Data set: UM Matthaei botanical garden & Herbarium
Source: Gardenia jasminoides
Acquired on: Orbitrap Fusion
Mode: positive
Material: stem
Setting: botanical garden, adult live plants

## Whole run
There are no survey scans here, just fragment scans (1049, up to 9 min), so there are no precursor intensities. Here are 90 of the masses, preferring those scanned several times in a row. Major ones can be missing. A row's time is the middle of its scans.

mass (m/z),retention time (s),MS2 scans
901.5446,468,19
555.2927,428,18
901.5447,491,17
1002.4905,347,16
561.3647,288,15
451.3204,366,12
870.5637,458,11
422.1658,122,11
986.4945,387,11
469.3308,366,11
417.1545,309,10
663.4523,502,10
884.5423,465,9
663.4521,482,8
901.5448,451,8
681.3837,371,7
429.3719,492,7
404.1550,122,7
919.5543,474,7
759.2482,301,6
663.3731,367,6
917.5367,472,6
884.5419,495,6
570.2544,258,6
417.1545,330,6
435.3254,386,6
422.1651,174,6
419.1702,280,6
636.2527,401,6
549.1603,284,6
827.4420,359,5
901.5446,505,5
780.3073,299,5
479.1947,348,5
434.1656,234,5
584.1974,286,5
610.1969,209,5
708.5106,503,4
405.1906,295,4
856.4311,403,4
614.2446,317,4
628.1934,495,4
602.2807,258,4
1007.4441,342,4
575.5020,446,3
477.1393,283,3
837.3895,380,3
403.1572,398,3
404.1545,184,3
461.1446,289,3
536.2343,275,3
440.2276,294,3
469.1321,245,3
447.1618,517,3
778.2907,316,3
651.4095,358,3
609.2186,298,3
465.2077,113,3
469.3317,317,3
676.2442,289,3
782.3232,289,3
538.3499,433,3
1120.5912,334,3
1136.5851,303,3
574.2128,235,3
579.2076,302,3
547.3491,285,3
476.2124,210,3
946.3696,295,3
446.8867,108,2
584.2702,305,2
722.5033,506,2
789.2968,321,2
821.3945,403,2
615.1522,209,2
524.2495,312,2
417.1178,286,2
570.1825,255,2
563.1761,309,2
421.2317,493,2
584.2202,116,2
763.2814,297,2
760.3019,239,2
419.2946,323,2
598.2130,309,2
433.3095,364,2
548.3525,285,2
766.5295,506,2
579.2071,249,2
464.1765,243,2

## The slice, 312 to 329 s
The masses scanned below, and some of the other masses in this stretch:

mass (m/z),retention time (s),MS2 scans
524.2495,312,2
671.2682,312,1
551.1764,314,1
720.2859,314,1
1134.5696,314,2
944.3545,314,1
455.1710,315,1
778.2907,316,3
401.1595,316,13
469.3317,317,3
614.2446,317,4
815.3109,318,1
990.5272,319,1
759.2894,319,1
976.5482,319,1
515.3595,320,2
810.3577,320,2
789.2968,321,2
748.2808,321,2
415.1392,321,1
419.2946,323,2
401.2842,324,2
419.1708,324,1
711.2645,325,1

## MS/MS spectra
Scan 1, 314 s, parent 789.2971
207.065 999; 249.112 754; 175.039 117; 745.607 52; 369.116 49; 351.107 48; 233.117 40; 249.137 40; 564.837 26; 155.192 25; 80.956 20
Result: Fragments: 249.112 C14H17O4+, 207.065 C11H11O4+, 175.039 C10H7O3+. Likely formula C39H48O17 ([M+H]+, ion C39H49O17+). Estimated probability 0.99. Likely class: Lignan glycosides.
Possible structures for C39H48O17 [M+H]+ (probability):
  0.48 COc1cc(C=CC(=O)OCC2OC(OCC3C(CO)Cc4cc(OC)c(O)c(OC)c4C3c3cc(OC)c(O)c(OC)c3)C(O)C(O)C2O)cc(OC)c1O
  0.06 COc1cc(C=CC(=O)OCC2OC(OCC3C(Cc4cc(OC)c(O)c(OC)c4)COC3c3cc(OC)c(O)c(OC)c3)C(O)C(O)C2O)cc(OC)c1O
  0.06 COc1cc(C=CC(=O)OCC2OC(OCC3C(OC)Cc4cc(OC)c(O)c(OC)c4C3c3cc(OC)c(O)c(OC)c3)C(O)C(O)C2O)cc(OC)c1O
  0.40 not listed

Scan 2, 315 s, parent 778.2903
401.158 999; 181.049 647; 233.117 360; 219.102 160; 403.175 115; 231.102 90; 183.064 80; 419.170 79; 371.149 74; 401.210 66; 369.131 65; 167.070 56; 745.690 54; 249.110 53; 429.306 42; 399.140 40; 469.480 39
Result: Assigned ions: 403.175 C22H27O7+, 401.158 C22H25O7+, 233.117 C14H17O3+, 231.102 C14H15O3+, 219.102 C13H15O3+, 181.049 C9H9O4+. Likely formula C37H44O17 ([M+NH4]+, ion C37H48NO17+). Estimated probability 0.96.

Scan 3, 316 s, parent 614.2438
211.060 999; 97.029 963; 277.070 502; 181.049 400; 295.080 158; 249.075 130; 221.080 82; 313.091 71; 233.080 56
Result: Assigned product ions: 277.070 C14H13O6+, 211.060 C10H11O5+, 181.049 C9H9O4+, 97.029 C5H5O2+. Likely formula C28H36O14 ([M+NH4]+, ion C28H40NO14+). Estimated probability 0.99.

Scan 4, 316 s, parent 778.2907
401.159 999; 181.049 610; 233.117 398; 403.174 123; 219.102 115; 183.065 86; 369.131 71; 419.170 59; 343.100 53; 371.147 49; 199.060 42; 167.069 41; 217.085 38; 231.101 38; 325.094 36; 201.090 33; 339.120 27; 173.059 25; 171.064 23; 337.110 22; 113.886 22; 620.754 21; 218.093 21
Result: Assigned ions: 403.174 C22H27O7+, 401.159 C22H25O7+, 233.117 C14H17O3+, 219.102 C13H15O3+, 183.065 C9H11O4+, 181.049 C9H9O4+. Likely formula C37H44O17 ([M+NH4]+, ion C37H48NO17+). Estimated probability 0.96.

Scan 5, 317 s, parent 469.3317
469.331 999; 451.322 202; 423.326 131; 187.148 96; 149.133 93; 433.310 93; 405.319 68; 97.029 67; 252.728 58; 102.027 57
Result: Fragments: 451.322 C30H43O3+, 423.326 C29H43O2+, 187.148 C14H19+. The ion is C30H45O4+. Possibly formed in the source. Estimated probability 0.99.

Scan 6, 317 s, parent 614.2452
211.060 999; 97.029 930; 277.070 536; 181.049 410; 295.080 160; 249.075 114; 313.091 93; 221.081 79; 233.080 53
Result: Assigned product ions: 211.060 C10H11O5+, 97.029 C5H5O2+. Likely formula C28H36O14 ([M+NH4]+, ion C28H40NO14+). Estimated probability 0.99.

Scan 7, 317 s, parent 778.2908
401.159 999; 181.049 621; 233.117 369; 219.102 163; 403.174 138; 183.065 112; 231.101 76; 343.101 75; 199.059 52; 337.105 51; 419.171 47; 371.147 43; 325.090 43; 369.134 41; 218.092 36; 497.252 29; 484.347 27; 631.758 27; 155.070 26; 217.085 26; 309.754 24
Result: Peaks explained: 401.159 C22H25O7+, 233.117 C14H17O3+, 181.049 C9H9O4+. Likely formula C37H44O17 ([M+NH4]+, ion C37H48NO17+). Estimated probability 0.96. Likely class: Lignan glycosides.

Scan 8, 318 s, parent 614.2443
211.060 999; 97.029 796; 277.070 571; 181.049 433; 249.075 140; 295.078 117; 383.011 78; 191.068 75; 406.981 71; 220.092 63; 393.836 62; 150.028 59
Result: Likely formula C28H36O14 ([M+NH4]+, ion C28H40NO14+). Estimated probability 0.97. Likely class: Tannins.

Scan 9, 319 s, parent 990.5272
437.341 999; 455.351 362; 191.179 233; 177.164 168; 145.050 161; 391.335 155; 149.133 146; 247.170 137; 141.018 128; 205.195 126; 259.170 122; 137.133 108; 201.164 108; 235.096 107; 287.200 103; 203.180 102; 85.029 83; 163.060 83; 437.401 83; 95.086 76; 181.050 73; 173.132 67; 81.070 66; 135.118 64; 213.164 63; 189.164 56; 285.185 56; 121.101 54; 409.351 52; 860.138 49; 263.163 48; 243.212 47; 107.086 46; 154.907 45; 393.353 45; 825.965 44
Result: Fragments: 455.351 C30H47O3+, 437.341 C30H45O2+, 191.179 C14H23+, 177.164 C13H21+. Tentatively CC1(C)CCC2(C(=O)OC3OC(CO)C(O)C(O)C3O)CCC3(C)C(=CCC4C5(C)CCC(OC6OC(C(=O)O)C(O)C(O)C6OC6OC(CO)C(O)C(O)C6O)C(C)(CO)C5CCC43C)C2C1 or a related isomer (C48H76O20, [M+NH4]+). Estimated probability 0.52.
Possible structures for C48H76O20 [M+NH4]+ (probability):
  0.10 CC1(C)CCC2(C(=O)OC3OC(CO)C(O)C(O)C3O)CCC3(C)C(=CCC4C5(C)CCC(OC6OC(C(=O)O)C(O)C(O)C6OC6OC(CO)C(O)C(O)C6O)C(C)(CO)C5CCC43C)C2C1
  0.03 CC1(C)CCC2(C(=O)OC3OC(CO)C(O)C(O)C3O)CCC3(C)C(=CCC4C5(C)CCC(OC6OC(C(=O)O)C(O)C(OC7OC(CO)C(O)C(O)C7O)C6O)C(C)(CO)C5CCC43C)C2C1
  0.87 not listed

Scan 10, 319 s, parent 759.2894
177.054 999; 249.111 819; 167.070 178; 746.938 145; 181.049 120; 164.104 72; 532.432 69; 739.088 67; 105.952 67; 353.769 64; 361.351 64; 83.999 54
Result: Fragments: 249.111 C14H17O4+, 177.054 C10H9O3+. Likely formula C38H46O16 ([M+H]+, ion C38H47O16+). Estimated probability 0.94.
Possible structures for C38H46O16 [M+H]+ (probability):
  0.45 COc1cc(C=CC(=O)OCC2OC(OCC3C(Cc4cc(OC)c(O)c(OC)c4)COC3c3cc(OC)c(O)c(OC)c3)C(O)C(O)C2O)ccc1O
  0.55 not listed

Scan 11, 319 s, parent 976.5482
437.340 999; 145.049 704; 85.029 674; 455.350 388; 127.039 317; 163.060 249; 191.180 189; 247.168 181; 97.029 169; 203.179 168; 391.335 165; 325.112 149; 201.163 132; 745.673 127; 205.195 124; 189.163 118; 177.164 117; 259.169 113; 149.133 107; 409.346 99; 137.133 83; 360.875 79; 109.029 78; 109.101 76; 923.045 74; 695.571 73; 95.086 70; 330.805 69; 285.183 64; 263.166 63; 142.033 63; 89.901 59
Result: Assigned product ions: 455.350 C30H47O3+, 437.340 C30H45O2+, 163.060 C6H11O5+, 145.049 C6H9O4+, 127.039 C6H7O3+, 85.029 C4H5O2+. Likely formula C48H78O19 ([M+NH4]+, ion C48H82NO19+). Estimated probability 0.94.

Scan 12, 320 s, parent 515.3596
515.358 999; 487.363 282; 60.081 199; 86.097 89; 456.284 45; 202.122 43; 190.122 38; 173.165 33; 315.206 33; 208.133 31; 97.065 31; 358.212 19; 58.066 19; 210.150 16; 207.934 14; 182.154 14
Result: Fragments: 487.363 C28H47N4O3+, 60.081 C3H10N+. The ion is C29H47N4O4+. Estimated probability 0.97.
Possible structures for C29H47N4O4 [M]+ (probability):
  0.13 CC(C)CC1NC(=O)C(NC(=O)C(CC(C)C)[N+](C)(C)C)C(C(C)C)Oc2ccc(cc2)C=CNC1=O
  0.87 not listed

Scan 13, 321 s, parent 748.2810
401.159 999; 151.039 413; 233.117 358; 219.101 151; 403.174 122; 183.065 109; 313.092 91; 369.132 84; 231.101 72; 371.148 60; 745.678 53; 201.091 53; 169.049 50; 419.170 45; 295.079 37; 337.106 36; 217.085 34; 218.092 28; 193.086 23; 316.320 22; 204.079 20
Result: Peaks explained: 401.159 C22H25O7+, 233.117 C14H17O3+, 151.039 C8H7O3+. Likely formula C36H42O16 ([M+NH4]+, ion C36H46NO16+). Estimated probability 0.93.

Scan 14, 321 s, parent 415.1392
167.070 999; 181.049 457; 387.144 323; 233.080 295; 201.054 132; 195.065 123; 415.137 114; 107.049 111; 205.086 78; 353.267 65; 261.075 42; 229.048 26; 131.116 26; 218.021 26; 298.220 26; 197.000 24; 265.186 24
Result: Fragments: 181.049 C9H9O4+, 167.070 C9H11O3+. The ion is C22H23O8+. Estimated probability 0.99.
Possible structures (probability):
  0.19 COc1cc(C=C(C=O)C(C=O)=Cc2cc(OC)c(O)c(OC)c2)cc(OC)c1O as [M+H]+
  0.07 C=C(C(=O)c1cc(OC)c(O)c(OC)c1)C(CO)C(=O)c1cc(OC)c(O)c(OC)c1 as [M+H-H2O]+
  0.04 COc1cc(C2OC(=O)C3C(c4cc(OC)c(O)c(OC)c4)OCC23)cc(OC)c1O as [M+H-H2O]+ (in silico)
  0.70 not listed

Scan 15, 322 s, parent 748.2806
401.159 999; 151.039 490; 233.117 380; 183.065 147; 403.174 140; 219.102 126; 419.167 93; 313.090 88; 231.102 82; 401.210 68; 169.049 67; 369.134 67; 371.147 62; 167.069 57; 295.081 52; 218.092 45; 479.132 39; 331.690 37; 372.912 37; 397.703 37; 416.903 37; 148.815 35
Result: Assigned product ions: 403.174 C22H27O7+, 401.159 C22H25O7+, 233.117 C14H17O3+, 219.102 C13H15O3+, 183.065 C9H11O4+, 151.039 C8H7O3+. Likely formula C36H42O16 ([M+NH4]+, ion C36H46NO16+). Estimated probability 0.93.

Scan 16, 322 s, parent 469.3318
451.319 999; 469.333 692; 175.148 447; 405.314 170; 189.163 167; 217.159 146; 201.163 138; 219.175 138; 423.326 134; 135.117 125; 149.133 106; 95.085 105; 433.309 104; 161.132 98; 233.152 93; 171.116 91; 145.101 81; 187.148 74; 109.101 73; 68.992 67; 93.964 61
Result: Assigned ions: 451.319 C30H43O3+, 405.314 C29H41O+, 217.159 C15H21O+, 201.163 C15H21+, 189.163 C14H21+, 175.148 C13H19+. The ion is C30H45O4+. Possibly formed in the source. Estimated probability 1.00.

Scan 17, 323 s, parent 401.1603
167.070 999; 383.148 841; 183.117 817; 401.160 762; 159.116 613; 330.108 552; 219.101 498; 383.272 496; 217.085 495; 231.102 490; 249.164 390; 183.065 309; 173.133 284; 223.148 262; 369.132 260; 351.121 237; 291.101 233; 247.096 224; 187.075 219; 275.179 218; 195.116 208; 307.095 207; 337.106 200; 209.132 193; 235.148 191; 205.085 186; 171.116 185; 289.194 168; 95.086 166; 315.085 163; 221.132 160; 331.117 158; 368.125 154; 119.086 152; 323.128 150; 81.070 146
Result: Assigned product ions: 383.148 C22H23O6+, 167.070 C9H11O3+. Ion formula probably C22H25O7+. Estimated probability 0.86. Likely class: Furanoid lignans.

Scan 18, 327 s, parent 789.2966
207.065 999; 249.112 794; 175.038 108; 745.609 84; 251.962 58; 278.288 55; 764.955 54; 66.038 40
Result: Peaks explained: 249.112 C14H17O4+, 207.065 C11H11O4+, 175.038 C10H7O3+. Likely formula C39H48O17 ([M+H]+, ion C39H49O17+). Estimated probability 0.97. Likely class: Lignan glycosides.
Possible structures for C39H48O17 [M+H]+ (probability):
  0.48 COc1cc(C=CC(=O)OCC2OC(OCC3C(CO)Cc4cc(OC)c(O)c(OC)c4C3c3cc(OC)c(O)c(OC)c3)C(O)C(O)C2O)cc(OC)c1O
  0.06 COc1cc(C=CC(=O)OCC2OC(OCC3C(Cc4cc(OC)c(O)c(OC)c4)COC3c3cc(OC)c(O)c(OC)c3)C(O)C(O)C2O)cc(OC)c1O
  0.06 COc1cc(C=CC(=O)OCC2OC(OCC3C(OC)Cc4cc(OC)c(O)c(OC)c4C3c3cc(OC)c(O)c(OC)c3)C(O)C(O)C2O)cc(OC)c1O
  0.40 not listed

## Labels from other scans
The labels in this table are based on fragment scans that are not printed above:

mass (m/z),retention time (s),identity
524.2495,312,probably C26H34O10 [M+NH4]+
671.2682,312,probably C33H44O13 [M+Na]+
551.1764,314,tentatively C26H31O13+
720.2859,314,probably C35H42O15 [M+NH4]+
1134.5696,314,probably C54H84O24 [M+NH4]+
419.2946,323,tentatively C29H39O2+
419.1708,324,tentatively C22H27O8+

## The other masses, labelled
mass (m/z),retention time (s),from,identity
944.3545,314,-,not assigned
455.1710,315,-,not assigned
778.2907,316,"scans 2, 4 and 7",probably C37H44O17 [M+NH4]+
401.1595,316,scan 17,tentatively C22H25O7+
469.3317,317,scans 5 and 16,C30H45O4+
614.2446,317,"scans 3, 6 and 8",probably C28H36O14 [M+NH4]+
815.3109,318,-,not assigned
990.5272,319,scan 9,"tentatively CC1(C)CCC2(C(=O)OC3OC(CO)C(O)C(O)C3O)CCC3(C)C(=CCC4C5(C)CCC(OC6OC(C(=O)O)C(O)C(O)C6OC6OC(CO)C(O)C(O)C6O)C(C)(CO)C5CCC43C)C2C1 or an isomer, C48H76O20 [M+NH4]+"
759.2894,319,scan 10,probably C38H46O16 [M+H]+
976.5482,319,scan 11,probably C48H78O19 [M+NH4]+
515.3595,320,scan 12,C29H47N4O4+
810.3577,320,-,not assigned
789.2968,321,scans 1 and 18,probably C39H48O17 [M+H]+
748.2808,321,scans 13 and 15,probably C36H42O16 [M+NH4]+
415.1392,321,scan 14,C22H23O8+
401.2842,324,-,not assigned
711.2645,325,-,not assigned